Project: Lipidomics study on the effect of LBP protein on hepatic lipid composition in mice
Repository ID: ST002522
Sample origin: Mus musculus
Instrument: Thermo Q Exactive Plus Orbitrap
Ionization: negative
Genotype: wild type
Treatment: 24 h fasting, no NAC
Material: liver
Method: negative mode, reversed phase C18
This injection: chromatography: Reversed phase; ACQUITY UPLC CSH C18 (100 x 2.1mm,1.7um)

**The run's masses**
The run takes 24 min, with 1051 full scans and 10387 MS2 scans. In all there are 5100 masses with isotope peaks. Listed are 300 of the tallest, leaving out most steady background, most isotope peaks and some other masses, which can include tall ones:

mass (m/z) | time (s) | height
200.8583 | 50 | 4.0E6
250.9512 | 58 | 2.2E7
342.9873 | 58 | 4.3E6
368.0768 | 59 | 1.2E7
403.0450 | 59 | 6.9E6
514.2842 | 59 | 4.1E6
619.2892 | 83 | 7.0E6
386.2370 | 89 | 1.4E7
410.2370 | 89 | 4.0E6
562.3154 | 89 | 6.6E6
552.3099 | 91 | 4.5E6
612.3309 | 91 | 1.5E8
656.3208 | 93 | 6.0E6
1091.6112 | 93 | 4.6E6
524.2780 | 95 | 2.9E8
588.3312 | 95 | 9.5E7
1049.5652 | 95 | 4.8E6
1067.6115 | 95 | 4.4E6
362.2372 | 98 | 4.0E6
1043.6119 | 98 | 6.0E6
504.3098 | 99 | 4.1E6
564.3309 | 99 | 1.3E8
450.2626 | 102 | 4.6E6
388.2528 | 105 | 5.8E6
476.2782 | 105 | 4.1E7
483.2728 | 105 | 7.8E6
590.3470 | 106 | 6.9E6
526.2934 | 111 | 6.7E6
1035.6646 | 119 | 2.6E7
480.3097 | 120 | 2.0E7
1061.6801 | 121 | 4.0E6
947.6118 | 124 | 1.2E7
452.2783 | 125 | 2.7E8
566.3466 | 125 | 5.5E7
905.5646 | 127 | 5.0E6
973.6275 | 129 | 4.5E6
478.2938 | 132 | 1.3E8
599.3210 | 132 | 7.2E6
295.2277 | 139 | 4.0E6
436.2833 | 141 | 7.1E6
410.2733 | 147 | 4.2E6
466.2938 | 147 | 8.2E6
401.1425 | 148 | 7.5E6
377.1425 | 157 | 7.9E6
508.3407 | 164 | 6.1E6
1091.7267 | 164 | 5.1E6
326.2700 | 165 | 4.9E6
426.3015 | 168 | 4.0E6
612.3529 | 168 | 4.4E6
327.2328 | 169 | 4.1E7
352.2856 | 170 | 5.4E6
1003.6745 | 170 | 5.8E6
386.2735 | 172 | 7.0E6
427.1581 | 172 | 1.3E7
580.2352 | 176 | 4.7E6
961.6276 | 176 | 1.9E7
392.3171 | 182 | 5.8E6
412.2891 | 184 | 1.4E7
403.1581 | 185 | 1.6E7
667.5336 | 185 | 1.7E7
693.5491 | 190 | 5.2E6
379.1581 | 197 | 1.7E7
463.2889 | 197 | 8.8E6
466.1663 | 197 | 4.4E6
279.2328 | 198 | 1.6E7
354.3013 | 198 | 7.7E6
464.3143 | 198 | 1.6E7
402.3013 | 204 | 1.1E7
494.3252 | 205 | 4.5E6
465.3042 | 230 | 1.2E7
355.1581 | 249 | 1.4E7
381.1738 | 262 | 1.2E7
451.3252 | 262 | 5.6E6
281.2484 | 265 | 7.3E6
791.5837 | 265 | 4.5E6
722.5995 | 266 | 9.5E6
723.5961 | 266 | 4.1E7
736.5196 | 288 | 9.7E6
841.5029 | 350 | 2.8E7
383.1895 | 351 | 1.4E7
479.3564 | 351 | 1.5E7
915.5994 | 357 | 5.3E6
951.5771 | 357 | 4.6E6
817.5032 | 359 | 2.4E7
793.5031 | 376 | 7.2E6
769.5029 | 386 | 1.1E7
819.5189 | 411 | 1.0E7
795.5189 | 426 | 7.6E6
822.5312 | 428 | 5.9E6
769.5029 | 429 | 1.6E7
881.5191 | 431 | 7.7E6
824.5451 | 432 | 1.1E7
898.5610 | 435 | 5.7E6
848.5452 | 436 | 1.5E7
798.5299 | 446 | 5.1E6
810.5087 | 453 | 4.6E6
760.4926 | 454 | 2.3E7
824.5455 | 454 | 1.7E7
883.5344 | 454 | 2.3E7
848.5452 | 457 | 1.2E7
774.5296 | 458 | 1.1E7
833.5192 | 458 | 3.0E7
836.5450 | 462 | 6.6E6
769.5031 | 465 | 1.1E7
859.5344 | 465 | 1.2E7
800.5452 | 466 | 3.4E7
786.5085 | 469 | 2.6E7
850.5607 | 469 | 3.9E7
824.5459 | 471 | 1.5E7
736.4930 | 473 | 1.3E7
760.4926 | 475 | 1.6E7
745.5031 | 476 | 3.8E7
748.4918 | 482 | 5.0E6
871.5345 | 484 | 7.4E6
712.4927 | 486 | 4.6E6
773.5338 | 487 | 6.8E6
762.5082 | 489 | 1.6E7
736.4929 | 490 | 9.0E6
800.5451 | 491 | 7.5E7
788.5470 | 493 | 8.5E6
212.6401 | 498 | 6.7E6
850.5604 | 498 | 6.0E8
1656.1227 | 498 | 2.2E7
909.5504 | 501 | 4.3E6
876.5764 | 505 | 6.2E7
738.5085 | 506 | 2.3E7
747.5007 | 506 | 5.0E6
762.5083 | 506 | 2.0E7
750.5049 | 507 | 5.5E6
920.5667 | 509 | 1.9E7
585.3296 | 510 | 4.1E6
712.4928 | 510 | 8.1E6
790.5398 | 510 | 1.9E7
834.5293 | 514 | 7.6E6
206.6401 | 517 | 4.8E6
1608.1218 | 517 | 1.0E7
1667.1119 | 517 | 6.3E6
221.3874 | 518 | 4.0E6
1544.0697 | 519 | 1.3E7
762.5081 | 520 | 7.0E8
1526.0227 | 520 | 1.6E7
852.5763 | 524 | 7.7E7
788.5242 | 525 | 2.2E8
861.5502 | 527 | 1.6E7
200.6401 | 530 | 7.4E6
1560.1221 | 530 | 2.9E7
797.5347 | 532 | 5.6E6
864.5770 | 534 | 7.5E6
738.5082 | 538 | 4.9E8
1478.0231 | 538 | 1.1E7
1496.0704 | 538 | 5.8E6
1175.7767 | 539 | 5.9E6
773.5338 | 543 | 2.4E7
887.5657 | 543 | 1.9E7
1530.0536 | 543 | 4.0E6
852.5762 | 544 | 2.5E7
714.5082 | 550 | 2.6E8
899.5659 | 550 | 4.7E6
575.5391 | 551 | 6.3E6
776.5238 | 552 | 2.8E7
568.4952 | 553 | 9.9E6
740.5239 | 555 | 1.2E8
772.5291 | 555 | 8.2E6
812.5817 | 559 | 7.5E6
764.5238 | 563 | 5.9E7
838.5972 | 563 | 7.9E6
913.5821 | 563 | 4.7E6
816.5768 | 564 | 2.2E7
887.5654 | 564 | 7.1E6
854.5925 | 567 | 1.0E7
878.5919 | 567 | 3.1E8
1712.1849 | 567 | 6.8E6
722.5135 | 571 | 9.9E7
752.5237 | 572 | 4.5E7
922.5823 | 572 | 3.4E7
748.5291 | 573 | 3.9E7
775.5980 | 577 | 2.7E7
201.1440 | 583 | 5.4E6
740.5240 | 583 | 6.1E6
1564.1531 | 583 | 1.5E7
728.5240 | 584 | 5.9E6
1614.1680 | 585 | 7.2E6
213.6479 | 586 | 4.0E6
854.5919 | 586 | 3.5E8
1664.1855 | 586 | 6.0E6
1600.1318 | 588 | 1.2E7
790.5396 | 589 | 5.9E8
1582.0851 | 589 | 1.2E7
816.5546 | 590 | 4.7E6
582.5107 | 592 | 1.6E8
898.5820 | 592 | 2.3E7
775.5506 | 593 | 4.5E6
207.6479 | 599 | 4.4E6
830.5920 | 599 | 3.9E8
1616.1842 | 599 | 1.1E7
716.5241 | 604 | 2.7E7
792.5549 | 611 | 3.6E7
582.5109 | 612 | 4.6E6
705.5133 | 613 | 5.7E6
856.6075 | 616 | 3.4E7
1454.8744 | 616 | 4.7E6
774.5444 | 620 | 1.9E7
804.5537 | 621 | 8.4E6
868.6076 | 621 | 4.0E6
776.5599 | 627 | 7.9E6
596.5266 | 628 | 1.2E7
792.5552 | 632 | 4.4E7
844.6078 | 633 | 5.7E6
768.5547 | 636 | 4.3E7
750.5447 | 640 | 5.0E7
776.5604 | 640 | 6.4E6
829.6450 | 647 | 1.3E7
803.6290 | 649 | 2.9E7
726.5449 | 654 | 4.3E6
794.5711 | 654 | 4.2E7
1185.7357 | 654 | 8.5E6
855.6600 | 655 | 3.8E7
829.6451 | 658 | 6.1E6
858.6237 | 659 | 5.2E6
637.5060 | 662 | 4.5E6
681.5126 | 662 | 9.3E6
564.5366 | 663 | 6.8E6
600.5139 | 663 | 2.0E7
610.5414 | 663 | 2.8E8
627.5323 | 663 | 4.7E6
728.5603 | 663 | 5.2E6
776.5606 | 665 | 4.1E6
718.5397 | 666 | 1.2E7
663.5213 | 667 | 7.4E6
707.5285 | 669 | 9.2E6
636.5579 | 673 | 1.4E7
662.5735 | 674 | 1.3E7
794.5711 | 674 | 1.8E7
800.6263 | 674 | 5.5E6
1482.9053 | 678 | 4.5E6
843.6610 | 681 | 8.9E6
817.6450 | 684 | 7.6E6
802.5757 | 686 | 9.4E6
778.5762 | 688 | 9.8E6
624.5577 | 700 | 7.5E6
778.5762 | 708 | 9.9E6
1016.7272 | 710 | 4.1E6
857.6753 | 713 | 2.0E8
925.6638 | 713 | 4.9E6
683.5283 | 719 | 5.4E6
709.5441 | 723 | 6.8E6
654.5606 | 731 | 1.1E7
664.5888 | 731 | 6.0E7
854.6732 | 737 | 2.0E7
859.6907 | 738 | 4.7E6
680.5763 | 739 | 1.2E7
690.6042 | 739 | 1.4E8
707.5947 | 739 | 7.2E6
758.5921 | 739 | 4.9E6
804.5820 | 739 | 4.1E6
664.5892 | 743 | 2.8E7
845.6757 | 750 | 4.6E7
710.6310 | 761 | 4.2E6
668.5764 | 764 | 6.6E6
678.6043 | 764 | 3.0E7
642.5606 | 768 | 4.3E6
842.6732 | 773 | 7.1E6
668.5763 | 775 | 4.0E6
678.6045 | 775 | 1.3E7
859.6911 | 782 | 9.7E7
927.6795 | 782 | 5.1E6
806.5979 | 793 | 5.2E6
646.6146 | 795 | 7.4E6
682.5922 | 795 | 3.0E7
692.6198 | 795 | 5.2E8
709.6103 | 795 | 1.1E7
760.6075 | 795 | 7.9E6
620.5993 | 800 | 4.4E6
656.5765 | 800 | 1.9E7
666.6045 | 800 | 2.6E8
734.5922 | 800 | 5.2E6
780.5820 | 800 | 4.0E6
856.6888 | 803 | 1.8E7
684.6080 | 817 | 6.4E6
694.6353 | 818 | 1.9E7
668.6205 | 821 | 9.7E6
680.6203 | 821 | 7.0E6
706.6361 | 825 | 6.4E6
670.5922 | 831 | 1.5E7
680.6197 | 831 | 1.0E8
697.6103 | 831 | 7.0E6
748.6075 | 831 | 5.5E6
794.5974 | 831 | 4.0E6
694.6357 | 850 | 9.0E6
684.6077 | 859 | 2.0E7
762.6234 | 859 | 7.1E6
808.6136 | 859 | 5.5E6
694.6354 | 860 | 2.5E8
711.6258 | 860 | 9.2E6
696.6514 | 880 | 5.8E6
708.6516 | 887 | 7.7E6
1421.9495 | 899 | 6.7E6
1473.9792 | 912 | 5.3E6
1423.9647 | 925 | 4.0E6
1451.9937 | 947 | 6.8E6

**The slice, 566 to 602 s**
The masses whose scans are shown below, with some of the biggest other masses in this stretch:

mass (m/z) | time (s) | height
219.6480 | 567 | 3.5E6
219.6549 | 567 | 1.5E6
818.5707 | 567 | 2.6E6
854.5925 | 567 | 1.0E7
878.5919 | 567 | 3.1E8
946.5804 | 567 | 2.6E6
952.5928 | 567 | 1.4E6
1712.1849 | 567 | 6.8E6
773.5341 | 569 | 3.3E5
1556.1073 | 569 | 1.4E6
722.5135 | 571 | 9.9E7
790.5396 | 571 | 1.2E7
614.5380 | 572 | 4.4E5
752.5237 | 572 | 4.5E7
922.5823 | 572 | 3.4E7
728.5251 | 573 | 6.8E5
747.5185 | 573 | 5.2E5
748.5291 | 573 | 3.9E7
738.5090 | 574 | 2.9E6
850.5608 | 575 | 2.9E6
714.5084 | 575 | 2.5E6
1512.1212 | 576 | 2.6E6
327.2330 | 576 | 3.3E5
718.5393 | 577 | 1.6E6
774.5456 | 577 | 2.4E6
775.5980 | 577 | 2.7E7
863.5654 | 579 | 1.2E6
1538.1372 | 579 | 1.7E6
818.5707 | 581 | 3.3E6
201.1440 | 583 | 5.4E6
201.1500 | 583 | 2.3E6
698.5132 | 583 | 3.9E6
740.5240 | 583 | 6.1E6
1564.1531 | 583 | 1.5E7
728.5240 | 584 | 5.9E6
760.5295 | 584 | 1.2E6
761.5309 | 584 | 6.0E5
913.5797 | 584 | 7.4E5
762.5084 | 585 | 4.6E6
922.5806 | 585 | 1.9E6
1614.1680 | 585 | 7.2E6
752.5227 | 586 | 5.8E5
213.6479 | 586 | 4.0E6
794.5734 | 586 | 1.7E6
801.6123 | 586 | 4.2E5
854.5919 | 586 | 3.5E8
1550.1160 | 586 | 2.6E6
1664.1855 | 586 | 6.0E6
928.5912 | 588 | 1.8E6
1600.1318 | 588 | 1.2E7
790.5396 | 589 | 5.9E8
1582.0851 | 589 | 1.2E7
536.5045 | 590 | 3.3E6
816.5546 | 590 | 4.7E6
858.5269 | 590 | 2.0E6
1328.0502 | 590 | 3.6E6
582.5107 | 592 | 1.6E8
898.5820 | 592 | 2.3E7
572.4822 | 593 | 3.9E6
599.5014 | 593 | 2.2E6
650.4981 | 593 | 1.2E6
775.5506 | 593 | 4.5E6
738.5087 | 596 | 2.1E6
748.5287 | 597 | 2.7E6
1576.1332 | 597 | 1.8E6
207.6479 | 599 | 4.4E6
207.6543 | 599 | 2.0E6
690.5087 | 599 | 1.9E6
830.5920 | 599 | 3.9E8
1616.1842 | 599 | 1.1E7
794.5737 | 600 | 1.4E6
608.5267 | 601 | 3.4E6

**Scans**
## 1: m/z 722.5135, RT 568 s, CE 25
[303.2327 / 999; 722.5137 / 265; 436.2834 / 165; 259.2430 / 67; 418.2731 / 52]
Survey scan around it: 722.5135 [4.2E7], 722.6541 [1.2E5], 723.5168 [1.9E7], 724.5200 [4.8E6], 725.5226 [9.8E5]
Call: C41H73NO7P-; most likely C41H74NO7P as [M-H]-. No structure assigned. Likely class: Glycerophospholipids.
Assigned peaks:
  259.2430 C19H31-
  303.2327 C20H31O2-
  418.2731 C21H41NO5P-
  436.2834 C21H43NO6P-
  722.5137 C41H73NO7P- precursor

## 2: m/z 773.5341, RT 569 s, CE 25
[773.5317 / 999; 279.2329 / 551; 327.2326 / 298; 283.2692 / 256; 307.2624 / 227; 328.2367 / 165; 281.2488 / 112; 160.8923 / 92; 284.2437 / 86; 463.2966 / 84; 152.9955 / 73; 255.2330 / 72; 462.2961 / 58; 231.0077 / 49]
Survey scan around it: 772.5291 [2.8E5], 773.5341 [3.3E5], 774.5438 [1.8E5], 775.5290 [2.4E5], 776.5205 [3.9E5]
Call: Level 3: PG 36:2 | C42H79O10P | [M-H]-. Sum composition; the individual chains are not resolved.
Assigned peaks:
  152.9955 C3H6O5P-
  255.2330 C16H31O2-
  279.2329 C18H31O2-
  281.2488 C18H33O2-
  327.2326 C22H31O2-
  773.5317 C42H78O10P- precursor

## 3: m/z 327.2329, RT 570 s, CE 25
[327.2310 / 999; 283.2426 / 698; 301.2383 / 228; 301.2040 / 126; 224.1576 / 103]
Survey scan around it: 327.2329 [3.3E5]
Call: The ion is C22H31O2-. Possibly formed in the source.
Assigned peaks:
  224.1576 C17H20-•
  283.2426 C21H31- (loss of CO2)
  327.2310 C22H31O2- precursor

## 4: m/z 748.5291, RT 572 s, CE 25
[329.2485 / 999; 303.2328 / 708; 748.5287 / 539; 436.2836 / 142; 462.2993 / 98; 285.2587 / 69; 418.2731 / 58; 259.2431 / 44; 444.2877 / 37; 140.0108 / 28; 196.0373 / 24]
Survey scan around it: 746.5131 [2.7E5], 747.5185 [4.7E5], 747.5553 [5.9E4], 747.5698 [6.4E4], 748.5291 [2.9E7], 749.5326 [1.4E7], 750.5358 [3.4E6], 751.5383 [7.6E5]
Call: C43H75NO7P-; most likely C43H76NO7P as [M-H]-. No structure assigned.
Assigned peaks:
  259.2431 C19H31-
  285.2587 C21H33-
  303.2328 C20H31O2-
  329.2485 C22H33O2-
  418.2731 C21H41NO5P-
  436.2836 C21H43NO6P-
  462.2993 C23H45NO6P-
  748.5287 C43H75NO7P- precursor

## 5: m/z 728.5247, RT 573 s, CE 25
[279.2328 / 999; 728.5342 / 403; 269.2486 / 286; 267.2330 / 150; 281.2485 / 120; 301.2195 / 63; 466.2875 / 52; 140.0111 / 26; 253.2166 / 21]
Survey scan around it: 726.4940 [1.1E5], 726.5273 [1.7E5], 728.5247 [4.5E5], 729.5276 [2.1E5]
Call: PE 35:2, C40H76NO8P, [M-H]-; phosphatidylethanolamine by its class-specific fragments. Only the total of carbons and double bonds is known.
Assigned peaks:
  267.2330 C17H31O2-
  269.2486 C17H33O2-
  279.2328 C18H31O2-
  281.2485 C18H33O2-

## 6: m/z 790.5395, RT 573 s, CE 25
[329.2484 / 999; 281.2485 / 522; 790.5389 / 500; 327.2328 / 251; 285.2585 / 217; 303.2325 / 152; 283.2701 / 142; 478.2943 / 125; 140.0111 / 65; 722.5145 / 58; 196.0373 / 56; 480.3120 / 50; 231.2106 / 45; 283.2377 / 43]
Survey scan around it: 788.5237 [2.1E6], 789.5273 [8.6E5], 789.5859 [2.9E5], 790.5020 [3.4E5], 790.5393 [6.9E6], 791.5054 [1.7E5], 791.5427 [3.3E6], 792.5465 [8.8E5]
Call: [M-H]- of PE 18:1_22:5, C45H78NO8P (rule-based lipid annotation). Chain lengths come from the fragments; sn-positions and double-bond positions are open.
Assigned peaks:
  140.0111 C2H7NO4P-
  196.0373 C5H11NO5P-
  281.2485 C18H33O2-
  285.2585 C21H33-
  303.2325 C20H31O2-
  327.2328 C22H31O2-
  329.2484 C22H33O2-
  478.2943 C23H45NO7P-
  480.3120 C30H42NO4-
  722.5145 C41H73NO7P- (loss of C4H4O)
  790.5389 C45H77NO8P- precursor

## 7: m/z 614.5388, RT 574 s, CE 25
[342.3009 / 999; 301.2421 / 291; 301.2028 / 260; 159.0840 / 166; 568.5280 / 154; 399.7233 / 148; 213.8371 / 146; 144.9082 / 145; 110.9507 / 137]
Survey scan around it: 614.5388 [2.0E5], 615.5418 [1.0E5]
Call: The ion is C36H72NO6-. This scan alone may not settle the call.

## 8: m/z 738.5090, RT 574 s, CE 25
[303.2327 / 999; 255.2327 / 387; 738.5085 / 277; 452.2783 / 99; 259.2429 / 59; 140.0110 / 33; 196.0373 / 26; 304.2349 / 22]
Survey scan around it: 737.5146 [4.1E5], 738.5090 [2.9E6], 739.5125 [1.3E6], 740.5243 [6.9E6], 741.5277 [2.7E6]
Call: The fragments point to phosphatidylethanolamine: PE 16:0_20:4, C41H74NO8P, [M-H]-.
Assigned peaks:
  255.2327 C16H31O2-
  259.2429 C19H31-
  303.2327 C20H31O2-
  452.2783 C21H43NO7P-
  738.5085 C41H73NO8P- precursor

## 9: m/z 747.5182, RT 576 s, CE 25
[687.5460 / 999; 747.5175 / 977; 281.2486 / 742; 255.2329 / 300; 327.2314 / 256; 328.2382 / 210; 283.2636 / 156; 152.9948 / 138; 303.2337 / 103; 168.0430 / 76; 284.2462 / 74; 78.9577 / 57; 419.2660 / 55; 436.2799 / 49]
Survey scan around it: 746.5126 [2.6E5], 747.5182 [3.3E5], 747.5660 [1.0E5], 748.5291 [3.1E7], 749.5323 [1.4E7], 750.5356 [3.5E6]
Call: Lipid: PG 16:0_18:1 (C40H77O10P, [M-H]-). Double-bond positions are not determined.
Assigned peaks:
  152.9948 C3H6O5P-
  255.2329 C16H31O2-
  281.2486 C18H33O2-
  283.2636 C18H35O2-
  303.2337 C20H31O2-
  747.5175 C40H76O10P- precursor

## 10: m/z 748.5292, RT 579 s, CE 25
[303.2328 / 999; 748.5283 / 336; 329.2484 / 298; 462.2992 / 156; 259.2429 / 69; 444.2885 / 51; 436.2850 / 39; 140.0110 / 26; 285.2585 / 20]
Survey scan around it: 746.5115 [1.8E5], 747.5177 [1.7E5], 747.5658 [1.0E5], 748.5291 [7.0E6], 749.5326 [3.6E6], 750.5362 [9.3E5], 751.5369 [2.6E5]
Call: The ion is C43H75NO7P-. Likely class: Glycerophospholipids.
Assigned peaks:
  259.2429 C19H31-
  303.2328 C20H31O2-
  329.2484 C22H33O2-
  444.2885 C23H43NO5P-
  462.2992 C23H45NO6P-
  748.5283 C43H75NO7P- precursor

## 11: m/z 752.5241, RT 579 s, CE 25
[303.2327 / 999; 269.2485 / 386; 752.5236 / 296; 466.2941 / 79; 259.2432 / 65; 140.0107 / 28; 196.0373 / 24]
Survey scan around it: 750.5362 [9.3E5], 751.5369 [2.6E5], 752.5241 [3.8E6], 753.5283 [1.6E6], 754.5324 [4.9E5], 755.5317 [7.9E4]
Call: [M-H]- of PE 17:0_20:4, C42H76NO8P (rule-based lipid annotation). Double-bond positions are not determined.
Assigned peaks:
  259.2432 C19H31-
  269.2485 C17H33O2-
  303.2327 C20H31O2-
  466.2941 C22H45NO7P-
  752.5236 C42H75NO8P- precursor

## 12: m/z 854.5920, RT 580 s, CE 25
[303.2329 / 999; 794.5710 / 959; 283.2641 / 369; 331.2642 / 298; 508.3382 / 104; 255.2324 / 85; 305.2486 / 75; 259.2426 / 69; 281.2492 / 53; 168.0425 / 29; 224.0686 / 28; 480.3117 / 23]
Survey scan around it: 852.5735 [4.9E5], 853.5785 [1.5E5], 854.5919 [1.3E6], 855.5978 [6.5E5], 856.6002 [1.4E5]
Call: Level 3: PC 18:0_20:4 | C46H84NO8P | [M+HCOO]-.
Assigned peaks:
  255.2324 C16H31O2-
  259.2426 C19H31-
  281.2492 C18H33O2-
  283.2641 C18H35O2-
  303.2329 C20H31O2-
  305.2486 C20H33O2-
  331.2642 C22H35O2-
  794.5710 C45H81NO8P- (loss of C2H4O2)

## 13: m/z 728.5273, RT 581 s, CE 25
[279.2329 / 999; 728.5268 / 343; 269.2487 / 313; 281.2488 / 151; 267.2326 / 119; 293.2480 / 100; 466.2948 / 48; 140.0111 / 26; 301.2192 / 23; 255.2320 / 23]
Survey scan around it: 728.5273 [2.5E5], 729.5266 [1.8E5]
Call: C40H75NO8P-; most likely C40H76NO8P as [M-H]-. No structure assigned.
Assigned peaks:
  267.2326 C17H31O2-
  269.2487 C17H33O2-
  279.2329 C18H31O2-
  281.2488 C18H33O2-
  293.2480 C19H33O2-
  466.2948 C22H45NO7P-
  728.5268 C40H75NO8P- precursor

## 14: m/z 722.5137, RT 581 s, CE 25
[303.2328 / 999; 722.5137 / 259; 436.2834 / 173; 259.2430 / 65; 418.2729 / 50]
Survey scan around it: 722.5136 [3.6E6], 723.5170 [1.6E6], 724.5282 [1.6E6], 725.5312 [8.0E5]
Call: C41H73NO7P-; most likely C41H74NO7P as [M-H]-. No structure assigned.
Assigned peaks:
  259.2430 C19H31-
  303.2328 C20H31O2-
  418.2729 C21H41NO5P-
  436.2834 C21H43NO6P-
  722.5137 C41H73NO7P- precursor

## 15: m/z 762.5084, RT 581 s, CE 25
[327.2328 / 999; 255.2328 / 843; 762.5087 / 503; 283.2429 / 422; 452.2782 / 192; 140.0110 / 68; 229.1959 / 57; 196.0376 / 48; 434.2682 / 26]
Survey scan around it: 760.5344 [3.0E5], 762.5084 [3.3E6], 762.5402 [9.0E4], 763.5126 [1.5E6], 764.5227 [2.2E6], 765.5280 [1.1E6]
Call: The fragments point to phosphatidylethanolamine: PE 16:0_22:6, C43H74NO8P, [M-H]-. Double-bond positions are not determined.
Assigned peaks:
  140.0110 C2H7NO4P-
  196.0376 C5H11NO5P-
  229.1959 C17H25-
  255.2328 C16H31O2-
  283.2429 C21H31-
  327.2328 C22H31O2-
  452.2782 C21H43NO7P-
  762.5087 C43H73NO8P- precursor

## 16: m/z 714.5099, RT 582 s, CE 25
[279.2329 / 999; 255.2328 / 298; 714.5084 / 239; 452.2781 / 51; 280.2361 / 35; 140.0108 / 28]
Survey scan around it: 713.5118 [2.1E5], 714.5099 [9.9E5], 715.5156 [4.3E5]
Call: Fragments are those of a phosphatidylethanolamine. Mass fits PE 16:0_18:2, C39H74NO8P, as [M-H]-. Double-bond positions are not determined.
Assigned peaks:
  255.2328 C16H31O2-
  279.2329 C18H31O2-
  452.2781 C21H43NO7P-
  714.5084 C39H73NO8P- precursor

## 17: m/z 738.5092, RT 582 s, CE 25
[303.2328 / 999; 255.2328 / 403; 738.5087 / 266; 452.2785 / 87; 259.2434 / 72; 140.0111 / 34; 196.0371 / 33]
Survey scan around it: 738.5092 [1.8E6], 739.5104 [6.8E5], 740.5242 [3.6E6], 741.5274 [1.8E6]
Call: Lipid: PE 16:0_20:4 (C41H74NO8P, [M-H]-). Chain lengths come from the fragments; sn-positions and double-bond positions are open.
Assigned peaks:
  255.2328 C16H31O2-
  259.2434 C19H31-
  303.2328 C20H31O2-
  452.2785 C21H43NO7P-
  738.5087 C41H73NO8P- precursor

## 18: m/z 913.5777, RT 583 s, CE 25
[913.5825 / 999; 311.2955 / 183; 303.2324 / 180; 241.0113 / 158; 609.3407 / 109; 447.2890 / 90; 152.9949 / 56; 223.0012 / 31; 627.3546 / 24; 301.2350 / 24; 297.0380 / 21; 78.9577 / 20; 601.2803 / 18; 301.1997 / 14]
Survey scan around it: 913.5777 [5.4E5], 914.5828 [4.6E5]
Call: The ion is C49H86O13P-.
Assigned peaks:
  152.9949 C3H6O5P-
  223.0012 C6H8O7P-
  241.0113 C6H10O8P-
  297.0380 C9H14O9P-
  303.2324 C20H31O2-
  311.2955 C20H39O2-
  609.3407 C29H54O11P-
  913.5825 C49H86O13P- precursor

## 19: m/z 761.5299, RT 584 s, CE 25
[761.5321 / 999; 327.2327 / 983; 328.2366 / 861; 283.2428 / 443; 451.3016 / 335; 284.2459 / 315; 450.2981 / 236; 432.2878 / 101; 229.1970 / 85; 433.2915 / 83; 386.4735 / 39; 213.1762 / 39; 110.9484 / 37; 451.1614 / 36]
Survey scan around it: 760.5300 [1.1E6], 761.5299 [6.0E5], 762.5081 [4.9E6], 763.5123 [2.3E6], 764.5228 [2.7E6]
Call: Ion formula probably C44H75NO7P-.

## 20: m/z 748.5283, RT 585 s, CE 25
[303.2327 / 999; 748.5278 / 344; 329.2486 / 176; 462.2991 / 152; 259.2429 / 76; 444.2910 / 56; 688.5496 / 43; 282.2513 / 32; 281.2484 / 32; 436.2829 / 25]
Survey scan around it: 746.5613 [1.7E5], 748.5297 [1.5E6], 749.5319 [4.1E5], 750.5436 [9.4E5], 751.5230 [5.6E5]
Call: C43H75NO7P-; most likely C43H76NO7P as [M-H]-. No structure assigned. Likely class: Glycerophospholipids.
Assigned peaks:
  259.2429 C19H31-
  303.2327 C20H31O2-
  329.2486 C22H33O2-
  462.2991 C23H45NO6P-
  748.5278 C43H75NO7P- precursor

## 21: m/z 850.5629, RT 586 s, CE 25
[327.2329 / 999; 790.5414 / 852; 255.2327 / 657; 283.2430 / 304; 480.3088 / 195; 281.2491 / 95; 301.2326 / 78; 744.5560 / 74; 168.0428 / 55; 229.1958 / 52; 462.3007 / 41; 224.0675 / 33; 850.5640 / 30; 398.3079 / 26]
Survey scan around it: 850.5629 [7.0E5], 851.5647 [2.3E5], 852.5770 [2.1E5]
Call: The fragments point to phosphatidylcholine: PC 16:0_22:6, C46H80NO8P, [M+HCOO]-. Chain lengths come from the fragments; sn-positions and double-bond positions are open.
Assigned peaks:
  168.0428 C4H11NO4P-
  229.1958 C17H25-
  255.2327 C16H31O2-
  281.2491 C18H33O2-
  283.2430 C21H31-
  327.2329 C22H31O2-
  462.3007 C30H40NO3-
  480.3088 C23H47NO7P-
  850.5640 C47H81NO10P- precursor

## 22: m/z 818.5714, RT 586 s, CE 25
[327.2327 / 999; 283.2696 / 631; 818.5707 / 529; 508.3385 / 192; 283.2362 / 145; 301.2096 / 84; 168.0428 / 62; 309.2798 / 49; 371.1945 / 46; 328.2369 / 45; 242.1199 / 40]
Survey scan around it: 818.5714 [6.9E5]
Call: C47H81NO8P-; most likely C47H82NO8P as [M-H]-. No structure assigned.
Assigned peaks:
  168.0428 C4H11NO4P-
  309.2798 C20H37O2-
  327.2327 C22H31O2-
  818.5707 C47H81NO8P- precursor

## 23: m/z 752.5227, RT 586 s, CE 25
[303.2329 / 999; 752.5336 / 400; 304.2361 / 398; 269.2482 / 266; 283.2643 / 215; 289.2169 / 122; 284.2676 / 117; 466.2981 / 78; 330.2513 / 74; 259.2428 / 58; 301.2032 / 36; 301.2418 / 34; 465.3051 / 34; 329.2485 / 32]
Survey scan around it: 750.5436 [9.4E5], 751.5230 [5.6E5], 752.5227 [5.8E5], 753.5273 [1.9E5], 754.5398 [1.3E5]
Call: Level 3: PE 37:4 | C42H76NO8P | [M-H]-.
Assigned peaks:
  259.2428 C19H31-
  269.2482 C17H33O2-
  283.2643 C18H35O2-
  289.2169 C19H29O2-
  303.2329 C20H31O2-

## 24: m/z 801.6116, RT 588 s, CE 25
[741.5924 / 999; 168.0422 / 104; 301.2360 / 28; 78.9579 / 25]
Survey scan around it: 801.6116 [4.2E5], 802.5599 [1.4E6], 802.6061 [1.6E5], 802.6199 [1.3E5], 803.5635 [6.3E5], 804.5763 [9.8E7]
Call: Level 3: SM 38:2;O2 | C43H85N2O6P | [M+HCOO]-. Only the total of carbons and double bonds is known.
Assigned peaks:
  168.0422 C4H11NO4P-
  741.5924 C42H82N2O6P- (loss of C2H4O2)

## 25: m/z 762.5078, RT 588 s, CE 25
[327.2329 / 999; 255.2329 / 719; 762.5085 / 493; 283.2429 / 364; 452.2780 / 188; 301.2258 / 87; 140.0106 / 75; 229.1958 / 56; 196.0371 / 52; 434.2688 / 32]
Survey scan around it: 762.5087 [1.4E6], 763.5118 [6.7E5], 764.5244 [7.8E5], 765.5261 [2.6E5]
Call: [M-H]- of PE 16:0_22:6, C43H74NO8P (rule-based lipid annotation). Chain lengths come from the fragments; sn-positions and double-bond positions are open.
Assigned peaks:
  196.0371 C5H11NO5P-
  229.1958 C17H25-
  255.2329 C16H31O2-
  283.2429 C21H31-
  327.2329 C22H31O2-
  452.2780 C21H43NO7P-
  762.5085 C43H73NO8P- precursor

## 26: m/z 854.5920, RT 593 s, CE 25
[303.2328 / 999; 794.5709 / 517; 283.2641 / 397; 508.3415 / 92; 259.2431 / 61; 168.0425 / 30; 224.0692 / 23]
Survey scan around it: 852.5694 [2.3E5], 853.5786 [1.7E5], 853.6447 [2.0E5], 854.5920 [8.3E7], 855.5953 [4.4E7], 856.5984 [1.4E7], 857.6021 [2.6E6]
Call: [M+HCOO]- of PC 18:0_20:4, C46H84NO8P (rule-based lipid annotation). Chain lengths come from the fragments; sn-positions and double-bond positions are open.
Assigned peaks:
  259.2431 C19H31-
  283.2641 C18H35O2-
  303.2328 C20H31O2-
  508.3415 C25H51NO7P-
  794.5709 C45H81NO8P- (loss of C2H4O2)

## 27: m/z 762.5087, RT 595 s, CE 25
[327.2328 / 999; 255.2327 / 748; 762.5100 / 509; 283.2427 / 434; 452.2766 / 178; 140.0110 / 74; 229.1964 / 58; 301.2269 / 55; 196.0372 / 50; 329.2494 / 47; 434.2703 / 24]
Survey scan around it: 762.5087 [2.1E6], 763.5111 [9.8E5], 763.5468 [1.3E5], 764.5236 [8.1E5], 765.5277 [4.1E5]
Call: [M-H]- of PE 16:0_22:6, C43H74NO8P (rule-based lipid annotation).
Assigned peaks:
  140.0110 C2H7NO4P-
  196.0372 C5H11NO5P-
  229.1964 C17H25-
  255.2327 C16H31O2-
  283.2427 C21H31-
  327.2328 C22H31O2-
  452.2766 C21H43NO7P-
  762.5100 C43H73NO8P- precursor

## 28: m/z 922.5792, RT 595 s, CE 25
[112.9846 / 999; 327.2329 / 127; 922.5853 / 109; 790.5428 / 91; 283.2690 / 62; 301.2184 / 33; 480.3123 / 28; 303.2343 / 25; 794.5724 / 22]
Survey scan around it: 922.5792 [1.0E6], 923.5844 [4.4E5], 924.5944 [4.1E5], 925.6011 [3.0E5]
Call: This mass peaks at the same time as that of scan 12, and the two masses fit one molecule, C46H84NO8P, as [M+HCOO]- there and [M+HCOO+HCOONa]- here. So this ion is probably C48H86NNaO12P-.
Assigned peaks:
  112.9846 C2H2NaO4-
  327.2329 C22H31O2-
  922.5853 C48H86NNaO12P- precursor

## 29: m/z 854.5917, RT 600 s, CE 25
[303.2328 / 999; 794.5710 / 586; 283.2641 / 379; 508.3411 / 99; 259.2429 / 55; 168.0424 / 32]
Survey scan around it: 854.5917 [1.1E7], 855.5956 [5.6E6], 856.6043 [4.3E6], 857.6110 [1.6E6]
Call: Lipid: PC 18:0_20:4 (C46H84NO8P, [M+HCOO]-). Double-bond positions are not determined.
Assigned peaks:
  259.2429 C19H31-
  283.2641 C18H35O2-
  303.2328 C20H31O2-
  508.3411 C25H51NO7P-
  794.5710 C45H81NO8P- (loss of C2H4O2)

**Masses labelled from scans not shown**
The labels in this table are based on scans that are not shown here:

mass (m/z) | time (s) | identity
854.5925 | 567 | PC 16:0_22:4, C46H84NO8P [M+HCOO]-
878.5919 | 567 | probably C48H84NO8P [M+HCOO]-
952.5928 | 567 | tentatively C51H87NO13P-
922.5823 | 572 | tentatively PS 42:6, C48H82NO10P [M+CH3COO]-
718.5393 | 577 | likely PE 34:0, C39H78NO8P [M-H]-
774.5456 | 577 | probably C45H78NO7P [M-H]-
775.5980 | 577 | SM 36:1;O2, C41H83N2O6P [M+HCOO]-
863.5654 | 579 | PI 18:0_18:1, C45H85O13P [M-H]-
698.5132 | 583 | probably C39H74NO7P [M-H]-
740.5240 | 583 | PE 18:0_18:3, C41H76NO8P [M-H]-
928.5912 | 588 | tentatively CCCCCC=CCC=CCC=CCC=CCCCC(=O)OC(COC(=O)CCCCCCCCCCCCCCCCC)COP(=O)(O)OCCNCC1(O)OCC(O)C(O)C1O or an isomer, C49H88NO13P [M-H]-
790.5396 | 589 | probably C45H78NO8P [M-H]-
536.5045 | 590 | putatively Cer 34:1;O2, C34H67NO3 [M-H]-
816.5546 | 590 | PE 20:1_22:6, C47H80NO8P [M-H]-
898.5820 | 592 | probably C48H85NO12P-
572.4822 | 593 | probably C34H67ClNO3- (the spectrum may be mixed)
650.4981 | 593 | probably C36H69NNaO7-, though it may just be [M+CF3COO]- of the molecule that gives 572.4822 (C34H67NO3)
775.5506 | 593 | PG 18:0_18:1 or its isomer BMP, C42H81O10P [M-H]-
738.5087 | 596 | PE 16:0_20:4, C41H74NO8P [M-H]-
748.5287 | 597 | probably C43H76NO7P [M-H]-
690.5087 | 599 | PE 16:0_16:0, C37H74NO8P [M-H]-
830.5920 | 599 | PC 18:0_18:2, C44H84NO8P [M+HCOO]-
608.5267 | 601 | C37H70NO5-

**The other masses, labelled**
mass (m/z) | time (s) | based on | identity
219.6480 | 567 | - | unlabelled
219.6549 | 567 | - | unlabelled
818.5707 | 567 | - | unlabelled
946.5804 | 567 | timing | probably [M+HCOO+HCOONa]- of the molecule that gives 878.5919 (C48H84NO8P)
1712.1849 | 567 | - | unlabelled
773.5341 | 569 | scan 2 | PG 36:2 or its isomer BMP, C42H79O10P [M-H]-
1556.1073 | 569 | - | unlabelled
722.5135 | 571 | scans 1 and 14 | probably C41H74NO7P [M-H]-
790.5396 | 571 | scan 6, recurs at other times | PE 18:1_22:5, C45H78NO8P [M-H]- (perhaps background, or a peak's tail)
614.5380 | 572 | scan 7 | probably C36H72NO6-
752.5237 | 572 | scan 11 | PE 17:0_20:4, C42H76NO8P [M-H]-
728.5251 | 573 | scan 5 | PE 35:2, C40H76NO8P [M-H]-
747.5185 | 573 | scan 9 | PG 16:0_18:1 or its isomer BMP, C40H77O10P [M-H]-
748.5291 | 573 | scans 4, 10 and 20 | probably C43H76NO7P [M-H]-
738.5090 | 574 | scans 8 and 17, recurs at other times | PE 16:0_20:4, C41H74NO8P [M-H]- (perhaps background, or a peak's tail)
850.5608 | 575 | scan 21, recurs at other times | PC 16:0_22:6, C46H80NO8P [M+HCOO]- (perhaps background, or a peak's tail)
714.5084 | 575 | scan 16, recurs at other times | PE 16:0_18:2, C39H74NO8P [M-H]- (perhaps background, or a peak's tail)
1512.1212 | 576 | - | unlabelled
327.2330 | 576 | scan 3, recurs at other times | C22H31O2- (perhaps background, or a peak's tail)
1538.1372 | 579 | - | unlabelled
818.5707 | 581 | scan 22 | probably C47H82NO8P [M-H]-
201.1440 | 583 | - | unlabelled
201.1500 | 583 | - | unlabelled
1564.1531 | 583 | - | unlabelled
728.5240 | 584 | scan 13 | probably C40H76NO8P [M-H]-
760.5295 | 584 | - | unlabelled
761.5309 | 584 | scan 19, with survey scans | probably an isotope peak of 760.5295
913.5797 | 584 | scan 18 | C49H86O13P-
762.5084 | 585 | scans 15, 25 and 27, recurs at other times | PE 16:0_22:6, C43H74NO8P [M-H]- (perhaps background, or a peak's tail)
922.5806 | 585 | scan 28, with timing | probably [M+HCOO+HCOONa]- of the molecule that gives 854.5919 (PC 18:0_20:4)
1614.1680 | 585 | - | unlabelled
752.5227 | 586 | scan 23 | PE 37:4, C42H76NO8P [M-H]-
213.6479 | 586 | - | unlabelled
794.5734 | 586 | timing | probably an in-source fragment of the molecule that gives 854.5919 (PC 18:0_20:4)
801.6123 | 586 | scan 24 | SM 38:2;O2, C43H85N2O6P [M+HCOO]-
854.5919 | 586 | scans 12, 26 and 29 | PC 18:0_20:4, C46H84NO8P [M+HCOO]-
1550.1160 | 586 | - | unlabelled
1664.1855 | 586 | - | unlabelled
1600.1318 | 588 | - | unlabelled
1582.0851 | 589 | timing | probably [2M-H]- of the molecule that gives 790.5396 (C45H78NO8P)
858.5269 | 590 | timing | probably [M-H+HCOONa]- of the molecule that gives 790.5396 (C45H78NO8P)
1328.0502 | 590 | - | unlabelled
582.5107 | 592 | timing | probably [M+HCOO]- of the molecule that gives 536.5045 (putatively Cer 34:1;O2)
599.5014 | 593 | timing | probably [M+NO3]- of the molecule that gives 572.4822 (C34H67NO3)
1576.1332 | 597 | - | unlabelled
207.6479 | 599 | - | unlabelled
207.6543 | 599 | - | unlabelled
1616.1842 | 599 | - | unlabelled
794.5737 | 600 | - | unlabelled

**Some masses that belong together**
- At 567 s, 2 masses probably come from one molecule, C48H84NO8P: 878.5919 [M+HCOO]- and 946.5804 [M+HCOO+HCOONa]-.
- At 586 s, 3 masses probably come from one molecule, PC 18:0_20:4 (C46H84NO8P): 854.5919 [M+HCOO]-, 922.5806 [M+HCOO+HCOONa]- and 794.5734 fragment.
- At 589 s, 3 masses probably come from one molecule, C45H78NO8P: 790.5396 [M-H]-, 858.5269 [M-H+HCOONa]- and 1582.0851 [2M-H]-.
- At 590 s, 2 masses probably come from one molecule, putatively Cer 34:1;O2 (C34H67NO3): 536.5045 [M-H]- and 582.5107 [M+HCOO]-.
- At 593 s, 2 masses probably come from one molecule, C34H67NO3: 572.4822 [M+Cl]- and 599.5014 [M+NO3]-.